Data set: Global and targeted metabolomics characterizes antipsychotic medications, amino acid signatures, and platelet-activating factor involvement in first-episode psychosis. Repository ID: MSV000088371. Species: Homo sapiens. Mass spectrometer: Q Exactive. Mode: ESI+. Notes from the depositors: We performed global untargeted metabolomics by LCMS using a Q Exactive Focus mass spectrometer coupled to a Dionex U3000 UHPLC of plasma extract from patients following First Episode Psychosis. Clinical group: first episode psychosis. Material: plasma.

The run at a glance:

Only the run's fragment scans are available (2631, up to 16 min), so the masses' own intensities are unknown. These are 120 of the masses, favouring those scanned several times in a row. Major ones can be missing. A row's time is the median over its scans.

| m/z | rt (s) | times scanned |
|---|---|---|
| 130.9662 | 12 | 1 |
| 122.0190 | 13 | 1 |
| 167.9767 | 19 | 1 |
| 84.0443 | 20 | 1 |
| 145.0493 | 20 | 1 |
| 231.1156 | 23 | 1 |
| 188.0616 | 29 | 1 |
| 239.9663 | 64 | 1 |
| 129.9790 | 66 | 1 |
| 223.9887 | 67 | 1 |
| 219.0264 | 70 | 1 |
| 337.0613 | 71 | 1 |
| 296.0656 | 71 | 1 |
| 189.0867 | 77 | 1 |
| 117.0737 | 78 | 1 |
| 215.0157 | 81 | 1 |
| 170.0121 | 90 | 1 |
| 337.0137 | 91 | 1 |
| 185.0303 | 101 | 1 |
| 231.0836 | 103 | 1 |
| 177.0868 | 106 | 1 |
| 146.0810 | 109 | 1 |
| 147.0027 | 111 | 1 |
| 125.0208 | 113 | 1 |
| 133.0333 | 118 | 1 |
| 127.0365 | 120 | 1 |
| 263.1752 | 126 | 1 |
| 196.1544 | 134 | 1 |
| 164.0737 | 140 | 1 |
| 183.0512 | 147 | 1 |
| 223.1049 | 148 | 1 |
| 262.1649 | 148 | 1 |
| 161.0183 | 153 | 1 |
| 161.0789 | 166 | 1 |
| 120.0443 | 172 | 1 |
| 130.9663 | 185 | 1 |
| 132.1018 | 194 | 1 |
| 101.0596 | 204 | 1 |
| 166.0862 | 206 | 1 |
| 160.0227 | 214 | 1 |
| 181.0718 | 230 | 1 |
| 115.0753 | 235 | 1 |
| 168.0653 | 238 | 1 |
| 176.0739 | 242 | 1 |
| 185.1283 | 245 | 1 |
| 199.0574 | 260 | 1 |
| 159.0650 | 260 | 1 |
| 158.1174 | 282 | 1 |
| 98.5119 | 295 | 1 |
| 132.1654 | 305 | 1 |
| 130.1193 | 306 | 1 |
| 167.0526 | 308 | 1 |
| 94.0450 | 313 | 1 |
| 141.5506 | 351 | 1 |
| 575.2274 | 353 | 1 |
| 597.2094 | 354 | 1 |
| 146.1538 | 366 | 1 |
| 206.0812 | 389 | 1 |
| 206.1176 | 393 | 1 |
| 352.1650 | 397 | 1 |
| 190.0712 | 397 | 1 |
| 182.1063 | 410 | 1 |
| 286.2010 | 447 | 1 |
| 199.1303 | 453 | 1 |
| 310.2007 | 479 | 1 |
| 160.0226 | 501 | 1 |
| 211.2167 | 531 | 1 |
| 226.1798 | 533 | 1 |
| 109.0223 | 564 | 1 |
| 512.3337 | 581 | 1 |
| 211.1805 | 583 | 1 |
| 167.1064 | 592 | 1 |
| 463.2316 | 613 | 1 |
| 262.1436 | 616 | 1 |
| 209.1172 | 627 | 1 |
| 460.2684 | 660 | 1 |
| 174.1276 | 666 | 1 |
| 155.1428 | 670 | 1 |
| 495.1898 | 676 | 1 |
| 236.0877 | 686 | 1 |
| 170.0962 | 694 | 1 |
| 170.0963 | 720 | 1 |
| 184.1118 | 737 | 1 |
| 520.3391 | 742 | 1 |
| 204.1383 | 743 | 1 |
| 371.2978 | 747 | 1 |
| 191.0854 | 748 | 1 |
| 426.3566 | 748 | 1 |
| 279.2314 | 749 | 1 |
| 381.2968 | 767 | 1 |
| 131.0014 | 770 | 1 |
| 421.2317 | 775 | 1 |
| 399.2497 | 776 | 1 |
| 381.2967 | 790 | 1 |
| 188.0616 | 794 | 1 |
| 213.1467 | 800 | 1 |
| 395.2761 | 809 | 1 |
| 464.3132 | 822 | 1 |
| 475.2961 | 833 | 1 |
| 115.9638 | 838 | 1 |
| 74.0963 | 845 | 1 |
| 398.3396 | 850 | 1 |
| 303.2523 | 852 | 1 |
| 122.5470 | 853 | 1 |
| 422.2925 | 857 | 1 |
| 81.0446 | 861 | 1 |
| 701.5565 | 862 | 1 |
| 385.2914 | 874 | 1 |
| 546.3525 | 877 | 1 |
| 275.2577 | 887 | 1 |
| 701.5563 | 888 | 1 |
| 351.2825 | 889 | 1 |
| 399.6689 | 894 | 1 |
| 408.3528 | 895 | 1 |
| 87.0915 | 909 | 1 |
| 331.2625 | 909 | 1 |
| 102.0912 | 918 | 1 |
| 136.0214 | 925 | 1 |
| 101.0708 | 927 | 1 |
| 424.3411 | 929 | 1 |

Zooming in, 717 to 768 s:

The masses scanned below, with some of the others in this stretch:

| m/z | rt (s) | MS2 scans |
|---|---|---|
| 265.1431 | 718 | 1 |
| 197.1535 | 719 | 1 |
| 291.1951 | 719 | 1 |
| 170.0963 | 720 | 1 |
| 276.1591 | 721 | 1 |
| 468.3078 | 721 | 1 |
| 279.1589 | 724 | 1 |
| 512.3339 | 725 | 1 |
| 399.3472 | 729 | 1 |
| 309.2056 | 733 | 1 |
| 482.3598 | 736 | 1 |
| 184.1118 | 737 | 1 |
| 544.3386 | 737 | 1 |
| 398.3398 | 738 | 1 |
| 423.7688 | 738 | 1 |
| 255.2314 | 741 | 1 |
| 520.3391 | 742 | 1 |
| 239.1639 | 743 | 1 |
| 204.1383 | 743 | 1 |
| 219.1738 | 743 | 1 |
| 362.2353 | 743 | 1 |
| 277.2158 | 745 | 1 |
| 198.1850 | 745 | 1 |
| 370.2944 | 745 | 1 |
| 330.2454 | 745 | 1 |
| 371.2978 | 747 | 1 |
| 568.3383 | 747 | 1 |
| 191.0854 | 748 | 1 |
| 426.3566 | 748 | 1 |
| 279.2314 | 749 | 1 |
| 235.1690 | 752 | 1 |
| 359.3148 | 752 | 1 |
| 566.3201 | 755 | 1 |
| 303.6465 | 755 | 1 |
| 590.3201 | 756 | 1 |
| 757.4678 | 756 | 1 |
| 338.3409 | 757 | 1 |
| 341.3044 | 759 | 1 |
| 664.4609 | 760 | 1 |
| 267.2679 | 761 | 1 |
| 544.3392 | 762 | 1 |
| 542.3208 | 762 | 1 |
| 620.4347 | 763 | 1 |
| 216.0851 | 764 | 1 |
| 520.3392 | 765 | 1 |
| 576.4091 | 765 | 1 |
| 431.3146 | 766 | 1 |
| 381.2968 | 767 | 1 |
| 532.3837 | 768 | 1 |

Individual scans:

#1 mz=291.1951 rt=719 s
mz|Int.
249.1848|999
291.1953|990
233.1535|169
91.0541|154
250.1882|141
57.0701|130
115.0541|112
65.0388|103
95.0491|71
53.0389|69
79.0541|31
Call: The ion is C18H27O3+.
Fragment ions: 53.0389 = C4H5+; 57.0701 = C4H9+; 65.0388 = C5H5+; 91.0541 = C7H7+; 95.0491 = C6H7O+; 115.0541 = C9H7+; 233.1535 = C15H21O2+; 249.1848 = C16H25O2+; 291.1953 = C18H27O3+ (precursor)
Chance of each structure for C18H26O3 [M+H]+: 18% 1-(3,5-ditert-butyl-4-hydroxyphenyl)butane-1,3-dione, CC(=O)CC(=O)c1cc(C(C)(C)C)c(O)c(C(C)(C)C)c1; 4% prop-2-enyl 3,5-ditert-butyl-4-hydroxybenzoate, C=CCOC(=O)c1cc(C(C)(C)C)c(O)c(C(C)(C)C)c1; 3% CC(=O)Oc1c(C(C)(C)C)cc(C(C)=O)cc1C(C)(C)C (in silico); 75% not listed

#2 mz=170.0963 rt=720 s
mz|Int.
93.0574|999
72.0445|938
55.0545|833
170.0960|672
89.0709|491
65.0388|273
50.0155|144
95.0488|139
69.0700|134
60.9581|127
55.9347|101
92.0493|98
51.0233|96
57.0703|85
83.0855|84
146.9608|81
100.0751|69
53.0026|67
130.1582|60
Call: The ion is C12H12N+. Likely class: Benzene and substituted derivatives.
Fragment ions: 50.0155 = C4H2+•; 51.0233 = C4H3+; 55.0545 = C4H7+; 65.0388 = C5H5+; 92.0493 = C6H6N+; 93.0574 = C6H7N+•; 170.0960 = C12H12N+ (precursor)

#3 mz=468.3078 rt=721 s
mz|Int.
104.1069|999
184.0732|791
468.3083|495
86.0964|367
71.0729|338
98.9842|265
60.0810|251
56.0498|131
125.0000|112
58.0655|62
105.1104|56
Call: Lipid: LPC 14:0 (C22H46NO7P, [M+H]+).
Fragment ions: 56.0498 = C3H6N+; 58.0655 = C3H8N+; 60.0810 = C3H10N+; 86.0964 = C5H12N+; 98.9842 = H4O4P+; 104.1069 = C5H14NO+; 125.0000 = C2H6O4P+; 184.0732 = C5H15NO4P+; 468.3083 = C22H47NO7P+ (precursor)

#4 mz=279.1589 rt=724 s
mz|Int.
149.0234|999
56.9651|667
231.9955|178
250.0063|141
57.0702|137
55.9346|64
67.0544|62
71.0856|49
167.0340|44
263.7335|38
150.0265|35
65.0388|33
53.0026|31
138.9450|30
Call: Ion C16H23O4+, likely [M+H]+ of C16H22O4; structure open. Likely class: Benzene and substituted derivatives.
Fragment ions: 57.0702 = C4H9+; 67.0544 = C5H7+; 71.0856 = C5H11+; 149.0234 = C8H5O3+; 167.0340 = C8H7O4+
Chance of each structure for C16H22O4 [M+H]+: 6% Dibutyl phthalate, CCCCOC(=O)c1ccccc1C(=O)OCCCC; 5% Diisobutyl phthalate, CC(C)COC(=O)c1ccccc1C(=O)OCC(C)C; 5% Octyl hydrogen phthalate, CCCCCCCCOC(=O)c1ccccc1C(=O)O; 5% MEHP, CCCCC(CC)COC(=O)c1ccccc1C(=O)O; 79% not listed

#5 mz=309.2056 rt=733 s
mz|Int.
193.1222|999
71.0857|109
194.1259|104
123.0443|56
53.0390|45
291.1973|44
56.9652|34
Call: Ion formula probably C18H29O4+.
Fragment ions: 53.0390 = C4H5+; 71.0857 = C5H11+; 123.0443 = C7H7O2+; 193.1222 = C12H17O2+

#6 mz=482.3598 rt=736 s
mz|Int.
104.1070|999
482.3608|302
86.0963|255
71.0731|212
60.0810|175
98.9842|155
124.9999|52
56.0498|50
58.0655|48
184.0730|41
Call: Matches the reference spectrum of LPC O-16:0: C24H52NO6P, ion [M+H]+.
Fragment ions: 56.0498 = C3H6N+; 58.0655 = C3H8N+; 60.0810 = C3H10N+; 86.0963 = C5H12N+; 98.9842 = H4O4P+; 104.1070 = C5H14NO+; 124.9999 = C2H6O4P+; 184.0730 = C5H15NO4P+; 482.3608 = C24H53NO6P+ (precursor)

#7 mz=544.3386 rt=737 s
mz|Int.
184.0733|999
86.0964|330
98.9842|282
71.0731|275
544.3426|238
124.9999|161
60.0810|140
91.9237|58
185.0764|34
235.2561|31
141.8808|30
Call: The ion is C28H51NO7P+. Likely class: Glycerophospholipids.
Fragment ions: 60.0810 = C3H10N+; 86.0964 = C5H12N+; 98.9842 = H4O4P+; 124.9999 = C2H6O4P+; 184.0733 = C5H15NO4P+; 544.3426 = C28H51NO7P+ (precursor)

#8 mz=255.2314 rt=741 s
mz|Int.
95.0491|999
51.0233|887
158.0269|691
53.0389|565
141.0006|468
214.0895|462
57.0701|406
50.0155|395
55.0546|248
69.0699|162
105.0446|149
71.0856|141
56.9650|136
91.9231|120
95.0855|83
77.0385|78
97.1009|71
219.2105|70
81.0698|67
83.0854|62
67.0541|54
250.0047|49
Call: The ion is C16H31O2+.
Fragment ions: 50.0155 = C4H2+•; 51.0233 = C4H3+; 53.0389 = C4H5+; 55.0546 = C4H7+; 57.0701 = C4H9+; 67.0541 = C5H7+; 69.0699 = C5H9+; 71.0856 = C5H11+; 77.0385 = C6H5+; 81.0698 = C6H9+; 83.0854 = C6H11+; 95.0491 = C6H7O+; 95.0855 = C7H11+; 97.1009 = C7H13+; 219.2105 = C16H27+

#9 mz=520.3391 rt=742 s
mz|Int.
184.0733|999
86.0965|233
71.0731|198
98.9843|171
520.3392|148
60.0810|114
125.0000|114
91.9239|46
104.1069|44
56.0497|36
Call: lysophosphatidylcholine; LPC 18:2; C26H50NO7P; [M+H]+. Double-bond position and branching are not determined.
Fragment ions: 60.0810 = C3H10N+; 86.0965 = C5H12N+; 98.9843 = H4O4P+; 104.1069 = C5H14NO+; 125.0000 = C2H6O4P+; 184.0733 = C5H15NO4P+; 520.3392 = C26H51NO7P+ (precursor)

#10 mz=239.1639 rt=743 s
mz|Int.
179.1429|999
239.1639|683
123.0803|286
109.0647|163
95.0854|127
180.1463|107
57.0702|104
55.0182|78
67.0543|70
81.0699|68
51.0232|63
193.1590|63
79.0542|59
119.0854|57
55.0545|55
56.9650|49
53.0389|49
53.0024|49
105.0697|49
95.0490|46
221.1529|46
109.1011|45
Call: The ion is C14H23O3+.
Fragment ions: 51.0232 = C4H3+; 53.0024 = C3HO+; 53.0389 = C4H5+; 55.0182 = C3H3O+; 55.0545 = C4H7+; 57.0702 = C4H9+; 67.0543 = C5H7+; 79.0542 = C6H7+; 81.0699 = C6H9+; 95.0490 = C6H7O+; 95.0854 = C7H11+; 105.0697 = C8H9+; 109.0647 = C7H9O+; 109.1011 = C8H13+; 119.0854 = C9H11+; 123.0803 = C8H11O+; 179.1429 = C12H19O+; 193.1590 = C13H21O+; 221.1529 = C14H21O2+; 239.1639 = C14H23O3+ (precursor)

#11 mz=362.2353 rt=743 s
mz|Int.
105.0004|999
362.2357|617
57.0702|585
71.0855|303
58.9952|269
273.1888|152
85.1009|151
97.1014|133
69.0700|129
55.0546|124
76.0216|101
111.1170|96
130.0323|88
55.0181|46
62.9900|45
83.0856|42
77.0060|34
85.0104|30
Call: Ion C18H36NO4S+, likely [M+H]+ of C18H35NO4S; structure open.
Fragment ions: 55.0181 = C3H3O+; 55.0546 = C4H7+; 57.0702 = C4H9+; 58.9952 = C2H3S+; 62.9900 = CH3OS+; 69.0700 = C5H9+; 71.0855 = C5H11+; 76.0216 = C2H6NS+; 83.0856 = C6H11+; 85.1009 = C6H13+; 97.1014 = C7H13+; 105.0004 = C3H5O2S+; 111.1170 = C8H15+; 130.0323 = C5H8NOS+; 273.1888 = C15H29O2S+; 362.2357 = C18H36NO4S+ (precursor)
Chance of each structure for C18H35NO4S [M+H]+: 22% CCCCCCCCCCCCOC(=O)CCSCC(N)C(=O)O (in silico); 78% not listed

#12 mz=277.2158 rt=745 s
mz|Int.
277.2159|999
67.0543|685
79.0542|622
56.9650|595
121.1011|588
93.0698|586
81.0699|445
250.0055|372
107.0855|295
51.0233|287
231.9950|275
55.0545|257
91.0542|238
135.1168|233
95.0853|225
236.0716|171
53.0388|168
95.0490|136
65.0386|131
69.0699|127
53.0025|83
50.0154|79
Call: The ion is C18H29O2+.
Fragment ions: 50.0154 = C4H2+•; 51.0233 = C4H3+; 53.0025 = C3HO+; 53.0388 = C4H5+; 55.0545 = C4H7+; 65.0386 = C5H5+; 67.0543 = C5H7+; 69.0699 = C5H9+; 79.0542 = C6H7+; 81.0699 = C6H9+; 91.0542 = C7H7+; 93.0698 = C7H9+; 95.0490 = C6H7O+; 95.0853 = C7H11+; 107.0855 = C8H11+; 121.1011 = C9H13+; 135.1168 = C10H15+; 277.2159 = C18H29O2+ (precursor)

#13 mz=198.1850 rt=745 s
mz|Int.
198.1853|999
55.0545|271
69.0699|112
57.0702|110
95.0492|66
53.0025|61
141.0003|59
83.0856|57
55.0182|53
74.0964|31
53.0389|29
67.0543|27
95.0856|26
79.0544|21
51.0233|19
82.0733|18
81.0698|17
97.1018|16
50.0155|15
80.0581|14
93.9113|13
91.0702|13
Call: Ion C12H24NO+, likely [M+H]+ of C12H23NO; structure open.
Fragment ions: 51.0233 = C4H3+; 53.0025 = C3HO+; 53.0389 = C4H5+; 55.0182 = C3H3O+; 55.0545 = C4H7+; 57.0702 = C4H9+; 67.0543 = C5H7+; 69.0699 = C5H9+; 74.0964 = C4H12N+; 79.0544 = C6H7+; 81.0698 = C6H9+; 83.0856 = C6H11+; 95.0492 = C6H7O+; 95.0856 = C7H11+; 97.1018 = C7H13+; 198.1853 = C12H24NO+ (precursor)
Chance of each structure for C12H23NO [M+H]+: 31% Azacyclotridecan-2-one, O=C1CCCCCCCCCCCN1; 69% not listed

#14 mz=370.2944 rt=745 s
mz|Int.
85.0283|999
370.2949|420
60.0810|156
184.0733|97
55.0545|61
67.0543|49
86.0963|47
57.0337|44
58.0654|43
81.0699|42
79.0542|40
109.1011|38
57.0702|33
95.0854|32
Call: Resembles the [M+H]+ spectrum of CAR 12:0 (m/z 344.2795); the precursor differs by +C2H2. So [M+H]+ of C21H39NO4. Most simply C2H2 more (two carbons and a double bond), position undetermined. The link is tentative.
Fragment ions: 55.0545 = C4H7+; 57.0337 = C3H5O+; 57.0702 = C4H9+; 58.0654 = C3H8N+; 60.0810 = C3H10N+; 67.0543 = C5H7+; 81.0699 = C6H9+; 85.0283 = C4H5O2+; 86.0963 = C5H12N+; 95.0854 = C7H11+; 370.2949 = C21H40NO4+ (precursor)

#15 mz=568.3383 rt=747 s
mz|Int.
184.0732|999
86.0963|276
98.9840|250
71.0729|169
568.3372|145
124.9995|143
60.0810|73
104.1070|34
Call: lysophosphatidylcholine; LPC 22:6; C30H50NO7P; [M+H]+.
Fragment ions: 60.0810 = C3H10N+; 86.0963 = C5H12N+; 98.9840 = H4O4P+; 124.9995 = C2H6O4P+; 184.0732 = C5H15NO4P+; 568.3372 = C30H51NO7P+ (precursor)

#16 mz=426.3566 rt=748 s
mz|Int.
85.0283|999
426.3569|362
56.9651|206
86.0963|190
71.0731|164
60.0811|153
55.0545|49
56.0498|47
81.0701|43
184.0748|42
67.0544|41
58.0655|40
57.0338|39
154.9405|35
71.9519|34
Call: C25H47NO4, [M+H]+: CAR 18:1 or an isomer (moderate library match).
Fragment ions: 55.0545 = C4H7+; 57.0338 = C3H5O+; 60.0811 = C3H10N+; 67.0544 = C5H7+; 81.0701 = C6H9+; 85.0283 = C4H5O2+; 426.3569 = C25H48NO4+ (precursor)

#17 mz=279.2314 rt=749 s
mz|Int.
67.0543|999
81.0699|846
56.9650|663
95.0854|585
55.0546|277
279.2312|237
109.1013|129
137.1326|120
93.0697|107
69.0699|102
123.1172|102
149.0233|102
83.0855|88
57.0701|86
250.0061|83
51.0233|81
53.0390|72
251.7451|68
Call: The ion is C18H31O2+.
Fragment ions: 51.0233 = C4H3+; 53.0390 = C4H5+; 55.0546 = C4H7+; 57.0701 = C4H9+; 67.0543 = C5H7+; 69.0699 = C5H9+; 81.0699 = C6H9+; 83.0855 = C6H11+; 93.0697 = C7H9+; 95.0854 = C7H11+; 109.1013 = C8H13+; 123.1172 = C9H15+; 137.1326 = C10H17+; 279.2312 = C18H31O2+ (precursor)

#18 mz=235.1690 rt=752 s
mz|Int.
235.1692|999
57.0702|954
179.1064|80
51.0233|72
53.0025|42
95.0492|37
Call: The ion is C15H23O2+.
Fragment ions: 51.0233 = C4H3+; 53.0025 = C3HO+; 57.0702 = C4H9+; 179.1064 = C11H15O2+; 235.1692 = C15H23O2+ (precursor)

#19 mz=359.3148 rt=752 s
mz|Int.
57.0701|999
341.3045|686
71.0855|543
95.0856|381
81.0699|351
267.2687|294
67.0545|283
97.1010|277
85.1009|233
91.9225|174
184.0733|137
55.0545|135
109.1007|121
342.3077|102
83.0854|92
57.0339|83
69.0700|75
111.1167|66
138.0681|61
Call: Tentative: MG 18:0 (C21H42O4, [M+H]+).
Fragment ions: 55.0545 = C4H7+; 57.0339 = C3H5O+; 57.0701 = C4H9+; 67.0545 = C5H7+; 69.0700 = C5H9+; 71.0855 = C5H11+; 81.0699 = C6H9+; 83.0854 = C6H11+; 85.1009 = C6H13+; 95.0856 = C7H11+; 97.1010 = C7H13+; 109.1007 = C8H13+; 111.1167 = C8H15+; 267.2687 = C18H35O+; 341.3045 = C21H41O3+

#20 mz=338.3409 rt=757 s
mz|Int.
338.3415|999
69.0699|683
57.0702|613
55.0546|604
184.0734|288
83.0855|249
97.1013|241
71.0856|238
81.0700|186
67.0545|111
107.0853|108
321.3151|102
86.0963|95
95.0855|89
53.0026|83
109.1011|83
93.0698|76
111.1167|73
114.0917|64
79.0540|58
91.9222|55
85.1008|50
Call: C22H43NO, [M+H]+: FA 22:1 amide or an isomer (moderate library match).
Fragment ions: 55.0546 = C4H7+; 57.0702 = C4H9+; 67.0545 = C5H7+; 69.0699 = C5H9+; 71.0856 = C5H11+; 81.0700 = C6H9+; 83.0855 = C6H11+; 85.1008 = C6H13+; 93.0698 = C7H9+; 95.0855 = C7H11+; 97.1013 = C7H13+; 107.0853 = C8H11+; 109.1011 = C8H13+; 111.1167 = C8H15+; 114.0917 = C6H12NO+; 338.3415 = C22H44NO+ (precursor)

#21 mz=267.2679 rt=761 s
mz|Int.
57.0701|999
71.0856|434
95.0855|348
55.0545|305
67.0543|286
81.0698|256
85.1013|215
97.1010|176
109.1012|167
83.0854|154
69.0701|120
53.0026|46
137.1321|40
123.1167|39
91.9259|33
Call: The ion is C18H35O+. Likely class: Fatty Acyls.
Fragment ions: 55.0545 = C4H7+; 57.0701 = C4H9+; 67.0543 = C5H7+; 69.0701 = C5H9+; 71.0856 = C5H11+; 81.0698 = C6H9+; 83.0854 = C6H11+; 85.1013 = C6H13+; 95.0855 = C7H11+; 97.1010 = C7H13+; 109.1012 = C8H13+; 137.1321 = C10H17+

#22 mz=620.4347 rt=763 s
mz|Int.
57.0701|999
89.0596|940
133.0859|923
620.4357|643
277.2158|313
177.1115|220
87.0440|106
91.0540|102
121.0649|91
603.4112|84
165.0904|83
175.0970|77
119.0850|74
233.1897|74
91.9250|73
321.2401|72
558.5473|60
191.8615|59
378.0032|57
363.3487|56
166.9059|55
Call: Level 3: related to the [M+NH4]+ ion of Nonoxynol-9, CCCCCCCCCc1ccc(OCCOCCOCCOCCOCCOCCOCCOCCOCCO)cc1, with -CH2 (-14.0157 Da). That gives C32H58O10 ([M+NH4]+). Suggests one CH2 fewer (demethylated form or lower homolog). The formula is firmer than the structure.
Fragment ions: 57.0701 = C4H9+; 87.0440 = C4H7O2+; 89.0596 = C4H9O2+; 91.0540 = C7H7+; 119.0850 = C9H11+; 121.0649 = C8H9O+; 133.0859 = C6H13O3+; 165.0904 = C10H13O2+; 175.0970 = C8H15O4+; 177.1115 = C8H17O4+; 233.1897 = C16H25O+; 277.2158 = C18H29O2+; 603.4112 = C32H59O10+; 620.4357 = C32H62NO10+ (precursor)

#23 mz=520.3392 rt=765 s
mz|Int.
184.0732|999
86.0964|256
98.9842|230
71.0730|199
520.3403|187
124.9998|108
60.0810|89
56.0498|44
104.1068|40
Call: LPC 18:2, C26H50NO7P, [M+H]+; lysophosphatidylcholine by its class-specific fragments.
Fragment ions: 56.0498 = C3H6N+; 60.0810 = C3H10N+; 86.0964 = C5H12N+; 98.9842 = H4O4P+; 124.9998 = C2H6O4P+; 184.0732 = C5H15NO4P+; 520.3403 = C26H51NO7P+ (precursor)

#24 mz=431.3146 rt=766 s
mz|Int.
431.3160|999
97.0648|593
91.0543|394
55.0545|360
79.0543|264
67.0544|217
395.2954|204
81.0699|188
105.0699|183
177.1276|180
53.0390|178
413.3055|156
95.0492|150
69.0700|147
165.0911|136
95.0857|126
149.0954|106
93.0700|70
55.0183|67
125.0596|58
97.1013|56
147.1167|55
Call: The ion is C27H43O4+.
Fragment ions: 53.0390 = C4H5+; 55.0183 = C3H3O+; 55.0545 = C4H7+; 67.0544 = C5H7+; 69.0700 = C5H9+; 79.0543 = C6H7+; 81.0699 = C6H9+; 91.0543 = C7H7+; 93.0700 = C7H9+; 95.0492 = C6H7O+; 95.0857 = C7H11+; 97.0648 = C6H9O+; 97.1013 = C7H13+; 105.0699 = C8H9+; 125.0596 = C7H9O2+; 147.1167 = C11H15+; 149.0954 = C10H13O+; 165.0911 = C10H13O2+; 177.1276 = C12H17O+; 395.2954 = C27H39O2+; 413.3055 = C27H41O3+; 431.3160 = C27H43O4+ (precursor)

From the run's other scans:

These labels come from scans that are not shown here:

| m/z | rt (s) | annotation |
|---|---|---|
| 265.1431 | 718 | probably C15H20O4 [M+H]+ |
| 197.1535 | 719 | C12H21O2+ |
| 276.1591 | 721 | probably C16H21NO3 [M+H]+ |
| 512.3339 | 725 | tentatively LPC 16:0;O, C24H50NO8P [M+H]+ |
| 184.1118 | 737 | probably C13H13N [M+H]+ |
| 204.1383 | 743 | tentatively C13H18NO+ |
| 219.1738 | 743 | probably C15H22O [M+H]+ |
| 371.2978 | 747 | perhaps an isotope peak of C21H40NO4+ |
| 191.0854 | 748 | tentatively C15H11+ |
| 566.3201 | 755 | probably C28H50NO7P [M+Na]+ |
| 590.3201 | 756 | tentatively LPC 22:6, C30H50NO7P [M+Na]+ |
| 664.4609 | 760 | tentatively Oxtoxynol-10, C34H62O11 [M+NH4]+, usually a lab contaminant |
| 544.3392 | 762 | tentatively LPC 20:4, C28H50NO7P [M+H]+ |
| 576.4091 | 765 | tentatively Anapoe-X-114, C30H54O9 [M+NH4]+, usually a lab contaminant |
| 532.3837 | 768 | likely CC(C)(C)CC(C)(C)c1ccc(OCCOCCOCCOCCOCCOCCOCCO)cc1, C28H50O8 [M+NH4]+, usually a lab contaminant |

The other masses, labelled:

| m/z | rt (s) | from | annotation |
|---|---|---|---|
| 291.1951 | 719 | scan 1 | C18H27O3+ |
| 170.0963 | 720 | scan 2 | C12H12N+ |
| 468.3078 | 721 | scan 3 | LPC 14:0, C22H46NO7P [M+H]+ |
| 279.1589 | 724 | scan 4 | probably C16H22O4 [M+H]+ |
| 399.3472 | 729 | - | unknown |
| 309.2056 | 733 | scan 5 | tentatively C18H29O4+ |
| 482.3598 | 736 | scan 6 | putatively LPC O-16:0, C24H52NO6P [M+H]+ |
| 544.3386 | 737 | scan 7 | C28H51NO7P+ |
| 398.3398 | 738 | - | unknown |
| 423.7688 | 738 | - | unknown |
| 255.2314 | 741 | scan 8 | C16H31O2+ |
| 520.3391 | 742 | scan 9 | LPC 18:2, C26H50NO7P [M+H]+ |
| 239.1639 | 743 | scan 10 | C14H23O3+ |
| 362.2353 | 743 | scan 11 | probably C18H35NO4S [M+H]+ |
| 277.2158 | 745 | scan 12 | C18H29O2+ |
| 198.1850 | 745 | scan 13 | probably C12H23NO [M+H]+ |
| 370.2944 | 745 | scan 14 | probably C21H39NO4 [M+H]+ |
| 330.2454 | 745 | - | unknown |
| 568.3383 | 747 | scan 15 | LPC 22:6, C30H50NO7P [M+H]+ |
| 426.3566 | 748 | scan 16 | tentatively CAR 18:1 or an isomer, C25H47NO4 [M+H]+ |
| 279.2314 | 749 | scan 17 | C18H31O2+ |
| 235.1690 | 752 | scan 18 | C15H23O2+ |
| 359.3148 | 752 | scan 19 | tentatively MG 18:0 or an isomer, C21H42O4 [M+H]+ |
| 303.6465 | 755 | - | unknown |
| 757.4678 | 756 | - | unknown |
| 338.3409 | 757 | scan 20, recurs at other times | tentatively FA 22:1 amide or an isomer, C22H43NO [M+H]+, usually a lab contaminant (perhaps background, or a peak's tail) |
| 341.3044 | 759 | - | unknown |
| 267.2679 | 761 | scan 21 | C18H35O+ |
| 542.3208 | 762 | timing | probably [M+Na]+ of the molecule that gives 520.3392 (LPC 18:2) |
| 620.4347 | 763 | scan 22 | probably C32H58O10 [M+NH4]+ |
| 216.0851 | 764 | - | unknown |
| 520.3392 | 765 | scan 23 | LPC 18:2, C26H50NO7P [M+H]+ |
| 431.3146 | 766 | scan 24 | C27H43O4+ |
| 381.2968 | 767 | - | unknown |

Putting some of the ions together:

- At 765 s, 2 masses probably come from one molecule, LPC 18:2 (C26H50NO7P): 520.3392 [M+H]+ and 542.3208 [M+Na]+.